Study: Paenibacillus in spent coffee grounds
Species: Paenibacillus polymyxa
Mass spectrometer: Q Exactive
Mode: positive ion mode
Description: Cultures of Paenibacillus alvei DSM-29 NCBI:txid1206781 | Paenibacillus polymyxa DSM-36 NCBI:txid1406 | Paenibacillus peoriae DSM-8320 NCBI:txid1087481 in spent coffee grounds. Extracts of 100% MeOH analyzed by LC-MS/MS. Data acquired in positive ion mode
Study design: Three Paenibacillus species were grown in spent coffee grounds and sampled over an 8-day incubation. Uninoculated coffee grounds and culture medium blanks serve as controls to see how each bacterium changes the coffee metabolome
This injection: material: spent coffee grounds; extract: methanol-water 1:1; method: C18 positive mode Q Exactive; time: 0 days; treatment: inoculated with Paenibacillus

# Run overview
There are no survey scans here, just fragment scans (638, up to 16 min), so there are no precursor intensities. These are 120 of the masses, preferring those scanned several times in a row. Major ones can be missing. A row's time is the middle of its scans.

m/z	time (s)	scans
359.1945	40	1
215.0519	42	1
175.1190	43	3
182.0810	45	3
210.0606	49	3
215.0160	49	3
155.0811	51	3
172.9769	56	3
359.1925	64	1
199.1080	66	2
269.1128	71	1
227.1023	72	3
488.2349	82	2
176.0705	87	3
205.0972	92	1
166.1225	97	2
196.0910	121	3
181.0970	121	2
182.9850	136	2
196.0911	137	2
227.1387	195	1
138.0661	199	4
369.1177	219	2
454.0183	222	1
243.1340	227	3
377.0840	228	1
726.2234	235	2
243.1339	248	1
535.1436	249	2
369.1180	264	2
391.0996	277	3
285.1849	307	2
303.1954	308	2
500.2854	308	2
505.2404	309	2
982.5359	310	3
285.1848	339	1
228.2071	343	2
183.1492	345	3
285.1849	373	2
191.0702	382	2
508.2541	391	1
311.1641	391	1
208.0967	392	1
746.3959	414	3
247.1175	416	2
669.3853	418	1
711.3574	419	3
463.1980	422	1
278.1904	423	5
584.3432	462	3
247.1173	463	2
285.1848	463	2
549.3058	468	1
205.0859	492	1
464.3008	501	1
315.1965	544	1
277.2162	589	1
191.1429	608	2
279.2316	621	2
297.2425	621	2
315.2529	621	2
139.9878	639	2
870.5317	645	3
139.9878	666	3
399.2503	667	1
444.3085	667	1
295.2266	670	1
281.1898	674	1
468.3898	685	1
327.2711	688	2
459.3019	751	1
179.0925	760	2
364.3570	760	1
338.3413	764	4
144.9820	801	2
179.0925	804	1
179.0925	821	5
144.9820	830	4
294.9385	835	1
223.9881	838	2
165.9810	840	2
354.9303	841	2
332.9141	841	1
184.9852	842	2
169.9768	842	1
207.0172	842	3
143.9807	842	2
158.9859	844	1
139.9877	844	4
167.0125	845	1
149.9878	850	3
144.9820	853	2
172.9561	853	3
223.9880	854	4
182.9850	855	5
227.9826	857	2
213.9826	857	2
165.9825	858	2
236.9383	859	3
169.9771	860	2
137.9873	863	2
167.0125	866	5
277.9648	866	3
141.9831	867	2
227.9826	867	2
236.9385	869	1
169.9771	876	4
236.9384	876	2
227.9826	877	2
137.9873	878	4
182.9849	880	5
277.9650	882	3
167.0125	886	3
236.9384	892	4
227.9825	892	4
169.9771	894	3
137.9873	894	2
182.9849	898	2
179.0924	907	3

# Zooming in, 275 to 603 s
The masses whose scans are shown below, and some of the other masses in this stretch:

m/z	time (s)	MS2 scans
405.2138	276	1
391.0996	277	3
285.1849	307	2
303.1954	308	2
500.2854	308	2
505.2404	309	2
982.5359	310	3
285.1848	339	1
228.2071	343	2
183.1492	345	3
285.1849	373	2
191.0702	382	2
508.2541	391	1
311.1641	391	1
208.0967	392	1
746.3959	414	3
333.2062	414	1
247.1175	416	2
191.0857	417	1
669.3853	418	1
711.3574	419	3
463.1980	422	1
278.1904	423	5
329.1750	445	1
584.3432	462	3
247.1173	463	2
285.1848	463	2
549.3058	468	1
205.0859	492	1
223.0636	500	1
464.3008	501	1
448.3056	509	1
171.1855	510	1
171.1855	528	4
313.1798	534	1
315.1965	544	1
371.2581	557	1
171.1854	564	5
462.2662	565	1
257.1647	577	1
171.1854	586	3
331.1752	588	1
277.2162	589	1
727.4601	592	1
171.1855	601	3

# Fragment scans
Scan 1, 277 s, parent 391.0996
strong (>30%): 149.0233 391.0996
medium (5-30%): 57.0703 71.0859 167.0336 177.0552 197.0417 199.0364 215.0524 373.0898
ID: [M+Na]+ of C17H20O9, probably 3-O-Feruloylquinic acid, COc1cc(C=CC(=O)OC2CC(O)(C(=O)O)CC(O)C2O)ccc1O.
Possible structures for C17H20O9 [M+Na]+ (probability): 71% 3-O-Feruloylquinic acid, COc1cc(C=CC(=O)OC2CC(O)(C(=O)O)CC(O)C2O)ccc1O | 12% 4-Feruloylquinic acid, COc1cc(C=CC(=O)OC2C(O)CC(O)(C(=O)O)CC2O)ccc1O | 3% COc1ccc(C=CC(=O)OC2C(O)CC(O)(C(=O)O)CC2O)cc1O | 14% not listed
Peak formulas, by exact mass: m/z 57.0703 C4H9+ | m/z 71.0859 C5H11+ | m/z 149.0233 C8H5O3+ | m/z 167.0336 C8H7O4+ | m/z 177.0552 C10H9O3+ feruloyl acylium | m/z 197.0417 C7H10NaO5+ | m/z 199.0364 C10H8NaO3+ | m/z 215.0524 C7H12NaO6+ | m/z 373.0898 C17H18NaO8+ (H2O lost) | m/z 391.0996 C17H20NaO9+ precursor

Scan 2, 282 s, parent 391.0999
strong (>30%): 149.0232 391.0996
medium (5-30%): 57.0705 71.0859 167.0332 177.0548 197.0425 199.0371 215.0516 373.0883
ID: [M+Na]+ of C17H20O9, probably 3-O-Feruloylquinic acid, COc1cc(C=CC(=O)OC2CC(O)(C(=O)O)CC(O)C2O)ccc1O.
Possible structures for C17H20O9 [M+Na]+ (probability): 71% 3-O-Feruloylquinic acid, COc1cc(C=CC(=O)OC2CC(O)(C(=O)O)CC(O)C2O)ccc1O | 12% 4-Feruloylquinic acid, COc1cc(C=CC(=O)OC2C(O)CC(O)(C(=O)O)CC2O)ccc1O | 3% COc1ccc(C=CC(=O)OC2C(O)CC(O)(C(=O)O)CC2O)cc1O | 14% not listed
Peak formulas, by exact mass: m/z 57.0705 C4H9+ | m/z 71.0859 C5H11+ | m/z 149.0232 C8H5O3+ | m/z 167.0332 C8H7O4+ | m/z 177.0548 C10H9O3+ feruloyl acylium | m/z 197.0425 C7H10NaO5+ | m/z 199.0371 C10H8NaO3+ | m/z 215.0516 C7H12NaO6+ | m/z 373.0883 C17H18NaO8+ (H2O lost) | m/z 391.0996 C17H20NaO9+ precursor

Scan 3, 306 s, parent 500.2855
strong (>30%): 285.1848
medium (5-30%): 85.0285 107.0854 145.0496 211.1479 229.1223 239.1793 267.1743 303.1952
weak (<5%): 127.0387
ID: C25H42NO9+; most likely C25H38O9 as [M+NH4]+. No structure assigned. Much of the strong signal is not assigned to this ion.

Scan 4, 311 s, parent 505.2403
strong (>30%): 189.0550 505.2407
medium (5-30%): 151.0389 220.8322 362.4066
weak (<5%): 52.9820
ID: Elutes with scan 3, and the two masses fit one molecule, C25H38O9, as [M+NH4]+ there and [M+Na]+ here. The ion is then C25H38NaO9+.
Peak formulas, by exact mass: m/z 151.0389 C8H7O3+ | m/z 189.0550 C11H9O3+ | m/z 505.2407 C25H38NaO9+ precursor

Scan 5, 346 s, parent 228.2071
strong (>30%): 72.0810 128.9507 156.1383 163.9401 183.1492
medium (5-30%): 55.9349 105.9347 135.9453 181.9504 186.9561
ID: Ion formula probably C12H26N3O+. The call may need more than this one scan.
Peak formulas, by exact mass: m/z 72.0810 C4H10N+ | m/z 156.1383 C9H18NO+ (C3H8N2 lost) | m/z 183.1492 C10H19N2O+ (C2H7N lost)

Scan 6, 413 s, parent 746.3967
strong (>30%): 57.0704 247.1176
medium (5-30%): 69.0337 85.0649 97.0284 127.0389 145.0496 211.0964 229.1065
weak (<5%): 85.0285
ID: C36H60NO15+; most likely C36H56O15 as [M+NH4]+. No structure assigned. Likely class: Prenol lipids.
Possible structures for C36H56O15 [M+NH4]+ (probability): 17% C=C1C2CCC3C4(C)CC(OC5OC(CO)C(O)C(OC6OC(CO)C(O)C(O)C6O)C5OC(=O)CC(C)C)CC(C(=O)O)C4CCC3(C2)C1O | 10% C=C1C2CCC3C4(C)CC(OC5OC(CO)C(OC6OC(CO)C(O)C(O)C6O)C(O)C5OC(=O)CC(C)C)CC(C(=O)O)C4CCC3(C2)C1O | 73% not listed
Peak formulas, by exact mass: m/z 57.0704 C4H9+ | m/z 69.0337 C4H5O+ | m/z 85.0649 C5H9O+ | m/z 97.0284 C5H5O2+ | m/z 127.0389 C6H7O3+ | m/z 145.0496 C6H9O4+ | m/z 211.0964 C11H15O4+ | m/z 229.1065 C11H17O5+ | m/z 247.1176 C11H19O6+

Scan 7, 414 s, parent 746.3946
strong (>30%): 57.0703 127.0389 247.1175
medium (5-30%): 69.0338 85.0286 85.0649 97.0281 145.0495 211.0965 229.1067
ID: C36H60NO15+; most likely C36H56O15 as [M+NH4]+. No structure assigned. Likely class: Prenol lipids.
Possible structures for C36H56O15 [M+NH4]+ (probability): 17% C=C1C2CCC3C4(C)CC(OC5OC(CO)C(O)C(OC6OC(CO)C(O)C(O)C6O)C5OC(=O)CC(C)C)CC(C(=O)O)C4CCC3(C2)C1O | 10% C=C1C2CCC3C4(C)CC(OC5OC(CO)C(OC6OC(CO)C(O)C(O)C6O)C(O)C5OC(=O)CC(C)C)CC(C(=O)O)C4CCC3(C2)C1O | 73% not listed
Peak formulas, by exact mass: m/z 57.0703 C4H9+ | m/z 69.0338 C4H5O+ | m/z 85.0286 C4H5O2+ | m/z 85.0649 C5H9O+ | m/z 97.0281 C5H5O2+ | m/z 127.0389 C6H7O3+ | m/z 145.0495 C6H9O4+ | m/z 211.0965 C11H15O4+ | m/z 229.1067 C11H17O5+ | m/z 247.1175 C11H19O6+

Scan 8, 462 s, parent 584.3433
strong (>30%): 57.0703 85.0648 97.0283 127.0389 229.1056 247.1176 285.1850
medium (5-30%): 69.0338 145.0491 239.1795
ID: [M+NH4]+ of C30H46O10; a weak lead is C=C1C2CCC3C4(C)CC(OC5OC(COC(=O)CC(C)C)C(O)C(O)C5O)CC(C(=O)O)C4CCC3(C2)C1O or something close to it.
Possible structures for C30H46O10 [M+NH4]+ (probability): 31% C=C1C2CCC3C4(C)CC(OC5OC(COC(=O)CC(C)C)C(O)C(O)C5O)CC(C(=O)O)C4CCC3(C2)C1O | 30% C=C1C2CCC3C4(C)CC(OC5OC(CO)C(O)C(O)C5OC(=O)CC(C)C)CC(C(=O)O)C4CCC3(C2)C1O | 39% not listed
Peak formulas, by exact mass: m/z 57.0703 C4H9+ | m/z 69.0338 C4H5O+ | m/z 85.0648 C5H9O+ | m/z 97.0283 C5H5O2+ | m/z 127.0389 C6H7O3+ | m/z 145.0491 C6H9O4+ | m/z 239.1795 C18H23+ | m/z 247.1176 C11H19O6+ | m/z 285.1850 C19H25O2+

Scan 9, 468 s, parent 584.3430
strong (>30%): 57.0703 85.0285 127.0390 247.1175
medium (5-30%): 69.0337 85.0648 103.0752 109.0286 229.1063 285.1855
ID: [M+NH4]+ of C30H46O10; a weak lead is C=C1C2CCC3C4(C)CC(OC5OC(COC(=O)CC(C)C)C(O)C(O)C5O)CC(C(=O)O)C4CCC3(C2)C1O or something close to it. Likely class: Prenol lipids.
Possible structures for C30H46O10 [M+NH4]+ (probability): 31% C=C1C2CCC3C4(C)CC(OC5OC(COC(=O)CC(C)C)C(O)C(O)C5O)CC(C(=O)O)C4CCC3(C2)C1O | 30% C=C1C2CCC3C4(C)CC(OC5OC(CO)C(O)C(O)C5OC(=O)CC(C)C)CC(C(=O)O)C4CCC3(C2)C1O | 39% not listed
Peak formulas, by exact mass: m/z 57.0703 C4H9+ | m/z 69.0337 C4H5O+ | m/z 85.0285 C4H5O2+ | m/z 85.0648 C5H9O+ | m/z 103.0752 C5H11O2+ | m/z 109.0286 C6H5O2+ | m/z 127.0390 C6H7O3+ | m/z 229.1063 C11H17O5+ | m/z 247.1175 C11H19O6+ | m/z 285.1855 C19H25O2+

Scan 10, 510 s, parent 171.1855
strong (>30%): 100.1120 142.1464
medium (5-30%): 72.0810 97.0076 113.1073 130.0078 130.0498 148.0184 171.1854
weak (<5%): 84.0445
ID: C10H23N2+; most likely C10H22N2 as [M+H]+. No structure assigned.
Peak formulas, by exact mass: m/z 72.0810 C4H10N+ (C6H13N lost) | m/z 100.1120 C6H14N+ (C4H9N lost) | m/z 113.1073 C6H13N2+ (C4H10 lost) | m/z 171.1854 C10H23N2+ precursor

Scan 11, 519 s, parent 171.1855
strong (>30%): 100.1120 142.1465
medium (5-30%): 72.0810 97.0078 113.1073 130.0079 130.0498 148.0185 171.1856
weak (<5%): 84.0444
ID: C10H23N2+; most likely C10H22N2 as [M+H]+. No structure assigned.
Peak formulas, by exact mass: m/z 72.0810 C4H10N+ (C6H13N lost) | m/z 100.1120 C6H14N+ (C4H9N lost) | m/z 113.1073 C6H13N2+ (C4H10 lost) | m/z 171.1856 C10H23N2+ precursor

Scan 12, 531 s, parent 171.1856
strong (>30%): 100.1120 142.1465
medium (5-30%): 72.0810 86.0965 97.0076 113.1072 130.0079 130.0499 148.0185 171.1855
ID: C10H23N2+; most likely C10H22N2 as [M+H]+. No structure assigned.
Peak formulas, by exact mass: m/z 72.0810 C4H10N+ (C6H13N lost) | m/z 86.0965 C5H12N+ (C5H11N lost) | m/z 100.1120 C6H14N+ (C4H9N lost) | m/z 113.1072 C6H13N2+ (C4H10 lost) | m/z 171.1855 C10H23N2+ precursor

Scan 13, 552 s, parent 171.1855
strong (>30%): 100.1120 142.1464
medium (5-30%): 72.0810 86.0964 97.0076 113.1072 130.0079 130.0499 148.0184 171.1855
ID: C10H23N2+; most likely C10H22N2 as [M+H]+. No structure assigned.
Possible structures for C10H22N2 [M+H]+ (probability): 17% N,N,N',N'-tetraethylethene-1,2-diamine, CCN(C=CN(CC)CC)CC | 83% not listed
Peak formulas, by exact mass: m/z 72.0810 C4H10N+ (C6H13N lost) | m/z 86.0964 C5H12N+ (C5H11N lost) | m/z 100.1120 C6H14N+ (C4H9N lost) | m/z 113.1072 C6H13N2+ (C4H10 lost) | m/z 171.1855 C10H23N2+ precursor

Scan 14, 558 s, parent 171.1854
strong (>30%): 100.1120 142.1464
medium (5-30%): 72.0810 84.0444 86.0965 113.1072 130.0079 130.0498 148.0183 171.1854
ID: C10H23N2+; most likely C10H22N2 as [M+H]+. No structure assigned.
Possible structures for C10H22N2 [M+H]+ (probability): 17% N,N,N',N'-tetraethylethene-1,2-diamine, CCN(C=CN(CC)CC)CC | 83% not listed
Peak formulas, by exact mass: m/z 72.0810 C4H10N+ (C6H13N lost) | m/z 86.0965 C5H12N+ (C5H11N lost) | m/z 100.1120 C6H14N+ (C4H9N lost) | m/z 113.1072 C6H13N2+ (C4H10 lost) | m/z 171.1854 C10H23N2+ precursor

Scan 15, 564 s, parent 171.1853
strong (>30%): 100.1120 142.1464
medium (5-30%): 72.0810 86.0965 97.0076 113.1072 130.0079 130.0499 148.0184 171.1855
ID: C10H23N2+; most likely C10H22N2 as [M+H]+. No structure assigned.
Peak formulas, by exact mass: m/z 72.0810 C4H10N+ (C6H13N lost) | m/z 86.0965 C5H12N+ (C5H11N lost) | m/z 100.1120 C6H14N+ (C4H9N lost) | m/z 113.1072 C6H13N2+ (C4H10 lost) | m/z 171.1855 C10H23N2+ precursor

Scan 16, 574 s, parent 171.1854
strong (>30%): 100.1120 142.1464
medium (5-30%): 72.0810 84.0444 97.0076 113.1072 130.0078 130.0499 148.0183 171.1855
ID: C10H23N2+; most likely C10H22N2 as [M+H]+. No structure assigned.
Peak formulas, by exact mass: m/z 72.0810 C4H10N+ (C6H13N lost) | m/z 100.1120 C6H14N+ (C4H9N lost) | m/z 113.1072 C6H13N2+ (C4H10 lost) | m/z 171.1855 C10H23N2+ precursor

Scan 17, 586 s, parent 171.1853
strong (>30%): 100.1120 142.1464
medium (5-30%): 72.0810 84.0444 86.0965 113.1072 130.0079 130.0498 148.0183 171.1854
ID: C10H23N2+; most likely C10H22N2 as [M+H]+. No structure assigned.
Possible structures for C10H22N2 [M+H]+ (probability): 17% N,N,N',N'-tetraethylethene-1,2-diamine, CCN(C=CN(CC)CC)CC | 83% not listed
Peak formulas, by exact mass: m/z 72.0810 C4H10N+ (C6H13N lost) | m/z 86.0965 C5H12N+ (C5H11N lost) | m/z 100.1120 C6H14N+ (C4H9N lost) | m/z 113.1072 C6H13N2+ (C4H10 lost) | m/z 171.1854 C10H23N2+ precursor

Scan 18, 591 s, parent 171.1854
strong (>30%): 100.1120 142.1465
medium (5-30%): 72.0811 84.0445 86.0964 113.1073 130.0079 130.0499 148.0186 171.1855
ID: C10H23N2+; most likely C10H22N2 as [M+H]+. No structure assigned.
Possible structures for C10H22N2 [M+H]+ (probability): 17% N,N,N',N'-tetraethylethene-1,2-diamine, CCN(C=CN(CC)CC)CC | 83% not listed
Peak formulas, by exact mass: m/z 72.0811 C4H10N+ (C6H13N lost) | m/z 86.0964 C5H12N+ (C5H11N lost) | m/z 100.1120 C6H14N+ (C4H9N lost) | m/z 113.1073 C6H13N2+ (C4H10 lost) | m/z 171.1855 C10H23N2+ precursor

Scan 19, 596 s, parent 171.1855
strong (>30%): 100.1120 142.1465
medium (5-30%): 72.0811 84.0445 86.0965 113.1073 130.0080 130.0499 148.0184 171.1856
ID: C10H23N2+; most likely C10H22N2 as [M+H]+. No structure assigned.
Possible structures for C10H22N2 [M+H]+ (probability): 17% N,N,N',N'-tetraethylethene-1,2-diamine, CCN(C=CN(CC)CC)CC | 83% not listed
Peak formulas, by exact mass: m/z 72.0811 C4H10N+ (C6H13N lost) | m/z 86.0965 C5H12N+ (C5H11N lost) | m/z 100.1120 C6H14N+ (C4H9N lost) | m/z 113.1073 C6H13N2+ (C4H10 lost) | m/z 171.1856 C10H23N2+ precursor

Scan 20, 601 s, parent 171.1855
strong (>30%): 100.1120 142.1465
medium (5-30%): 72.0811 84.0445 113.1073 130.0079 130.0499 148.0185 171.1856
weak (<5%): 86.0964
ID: C10H23N2+; most likely C10H22N2 as [M+H]+. No structure assigned.
Possible structures for C10H22N2 [M+H]+ (probability): 17% N,N,N',N'-tetraethylethene-1,2-diamine, CCN(C=CN(CC)CC)CC | 83% not listed
Peak formulas, by exact mass: m/z 72.0811 C4H10N+ (C6H13N lost) | m/z 86.0964 C5H12N+ (C5H11N lost) | m/z 100.1120 C6H14N+ (C4H9N lost) | m/z 113.1073 C6H13N2+ (C4H10 lost) | m/z 171.1856 C10H23N2+ precursor

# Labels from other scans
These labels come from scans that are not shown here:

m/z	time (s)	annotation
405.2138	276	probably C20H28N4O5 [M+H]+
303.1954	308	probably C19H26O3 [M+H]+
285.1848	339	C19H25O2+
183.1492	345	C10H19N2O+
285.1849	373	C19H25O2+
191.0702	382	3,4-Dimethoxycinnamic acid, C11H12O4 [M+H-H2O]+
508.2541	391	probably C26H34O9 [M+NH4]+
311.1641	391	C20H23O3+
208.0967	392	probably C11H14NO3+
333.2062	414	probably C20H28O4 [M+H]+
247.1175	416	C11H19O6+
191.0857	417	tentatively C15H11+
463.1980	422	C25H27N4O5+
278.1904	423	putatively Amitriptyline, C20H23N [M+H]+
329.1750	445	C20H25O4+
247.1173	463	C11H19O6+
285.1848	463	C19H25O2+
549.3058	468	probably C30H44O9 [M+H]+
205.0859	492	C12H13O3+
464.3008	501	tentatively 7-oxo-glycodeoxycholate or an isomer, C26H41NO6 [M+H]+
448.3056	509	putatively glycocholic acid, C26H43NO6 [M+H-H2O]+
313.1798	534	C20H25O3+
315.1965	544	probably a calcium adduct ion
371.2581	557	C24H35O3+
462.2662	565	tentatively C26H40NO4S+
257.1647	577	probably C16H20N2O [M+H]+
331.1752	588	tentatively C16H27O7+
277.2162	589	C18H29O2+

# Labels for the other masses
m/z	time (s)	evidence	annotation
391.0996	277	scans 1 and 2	likely 3-O-Feruloylquinic acid, C17H20O9 [M+Na]+
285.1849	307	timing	probably [M+H-H2O]+ of the molecule that gives 303.1954 (C19H26O3)
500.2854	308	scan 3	probably C25H38O9 [M+NH4]+ (the spectrum may be mixed)
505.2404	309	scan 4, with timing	probably [M+Na]+ of the molecule that gives 500.2854 (C25H38O9)
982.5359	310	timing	probably [2M+NH4]+ of the molecule that gives 500.2854 (C25H38O9)
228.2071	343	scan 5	tentatively C12H26N3O+
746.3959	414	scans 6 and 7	probably C36H56O15 [M+NH4]+
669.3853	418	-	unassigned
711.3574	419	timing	probably [M+H-H2O]+ of the molecule that gives 746.3959 (C36H56O15)
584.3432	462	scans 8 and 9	tentatively C=C1C2CCC3C4(C)CC(OC5OC(COC(=O)CC(C)C)C(O)C(O)C5O)CC(C(=O)O)C4CCC3(C2)C1O or an isomer, C30H46O10 [M+NH4]+
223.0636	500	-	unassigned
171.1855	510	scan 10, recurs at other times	probably C10H22N2 [M+H]+ (perhaps background, or a peak's tail)
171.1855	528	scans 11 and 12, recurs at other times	probably C10H22N2 [M+H]+ (perhaps background, or a peak's tail)
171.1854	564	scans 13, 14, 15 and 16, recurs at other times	probably C10H22N2 [M+H]+ (perhaps background, or a peak's tail)
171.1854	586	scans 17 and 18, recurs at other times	probably C10H22N2 [M+H]+ (perhaps background, or a peak's tail)
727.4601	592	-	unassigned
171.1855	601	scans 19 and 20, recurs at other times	probably C10H22N2 [M+H]+ (perhaps background, or a peak's tail)

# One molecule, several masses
- At 308 s, 2 masses probably come from one molecule, C19H26O3: 303.1954 [M+H]+ and 285.1849 [M+H-H2O]+.
- At 308 s, 3 masses probably come from one molecule, C25H38O9: 500.2854 [M+NH4]+, 505.2404 [M+Na]+ and 982.5359 [2M+NH4]+.
- At 414 s, 2 masses probably come from one molecule, C36H56O15: 746.3959 [M+NH4]+ and 711.3574 [M+H-H2O]+.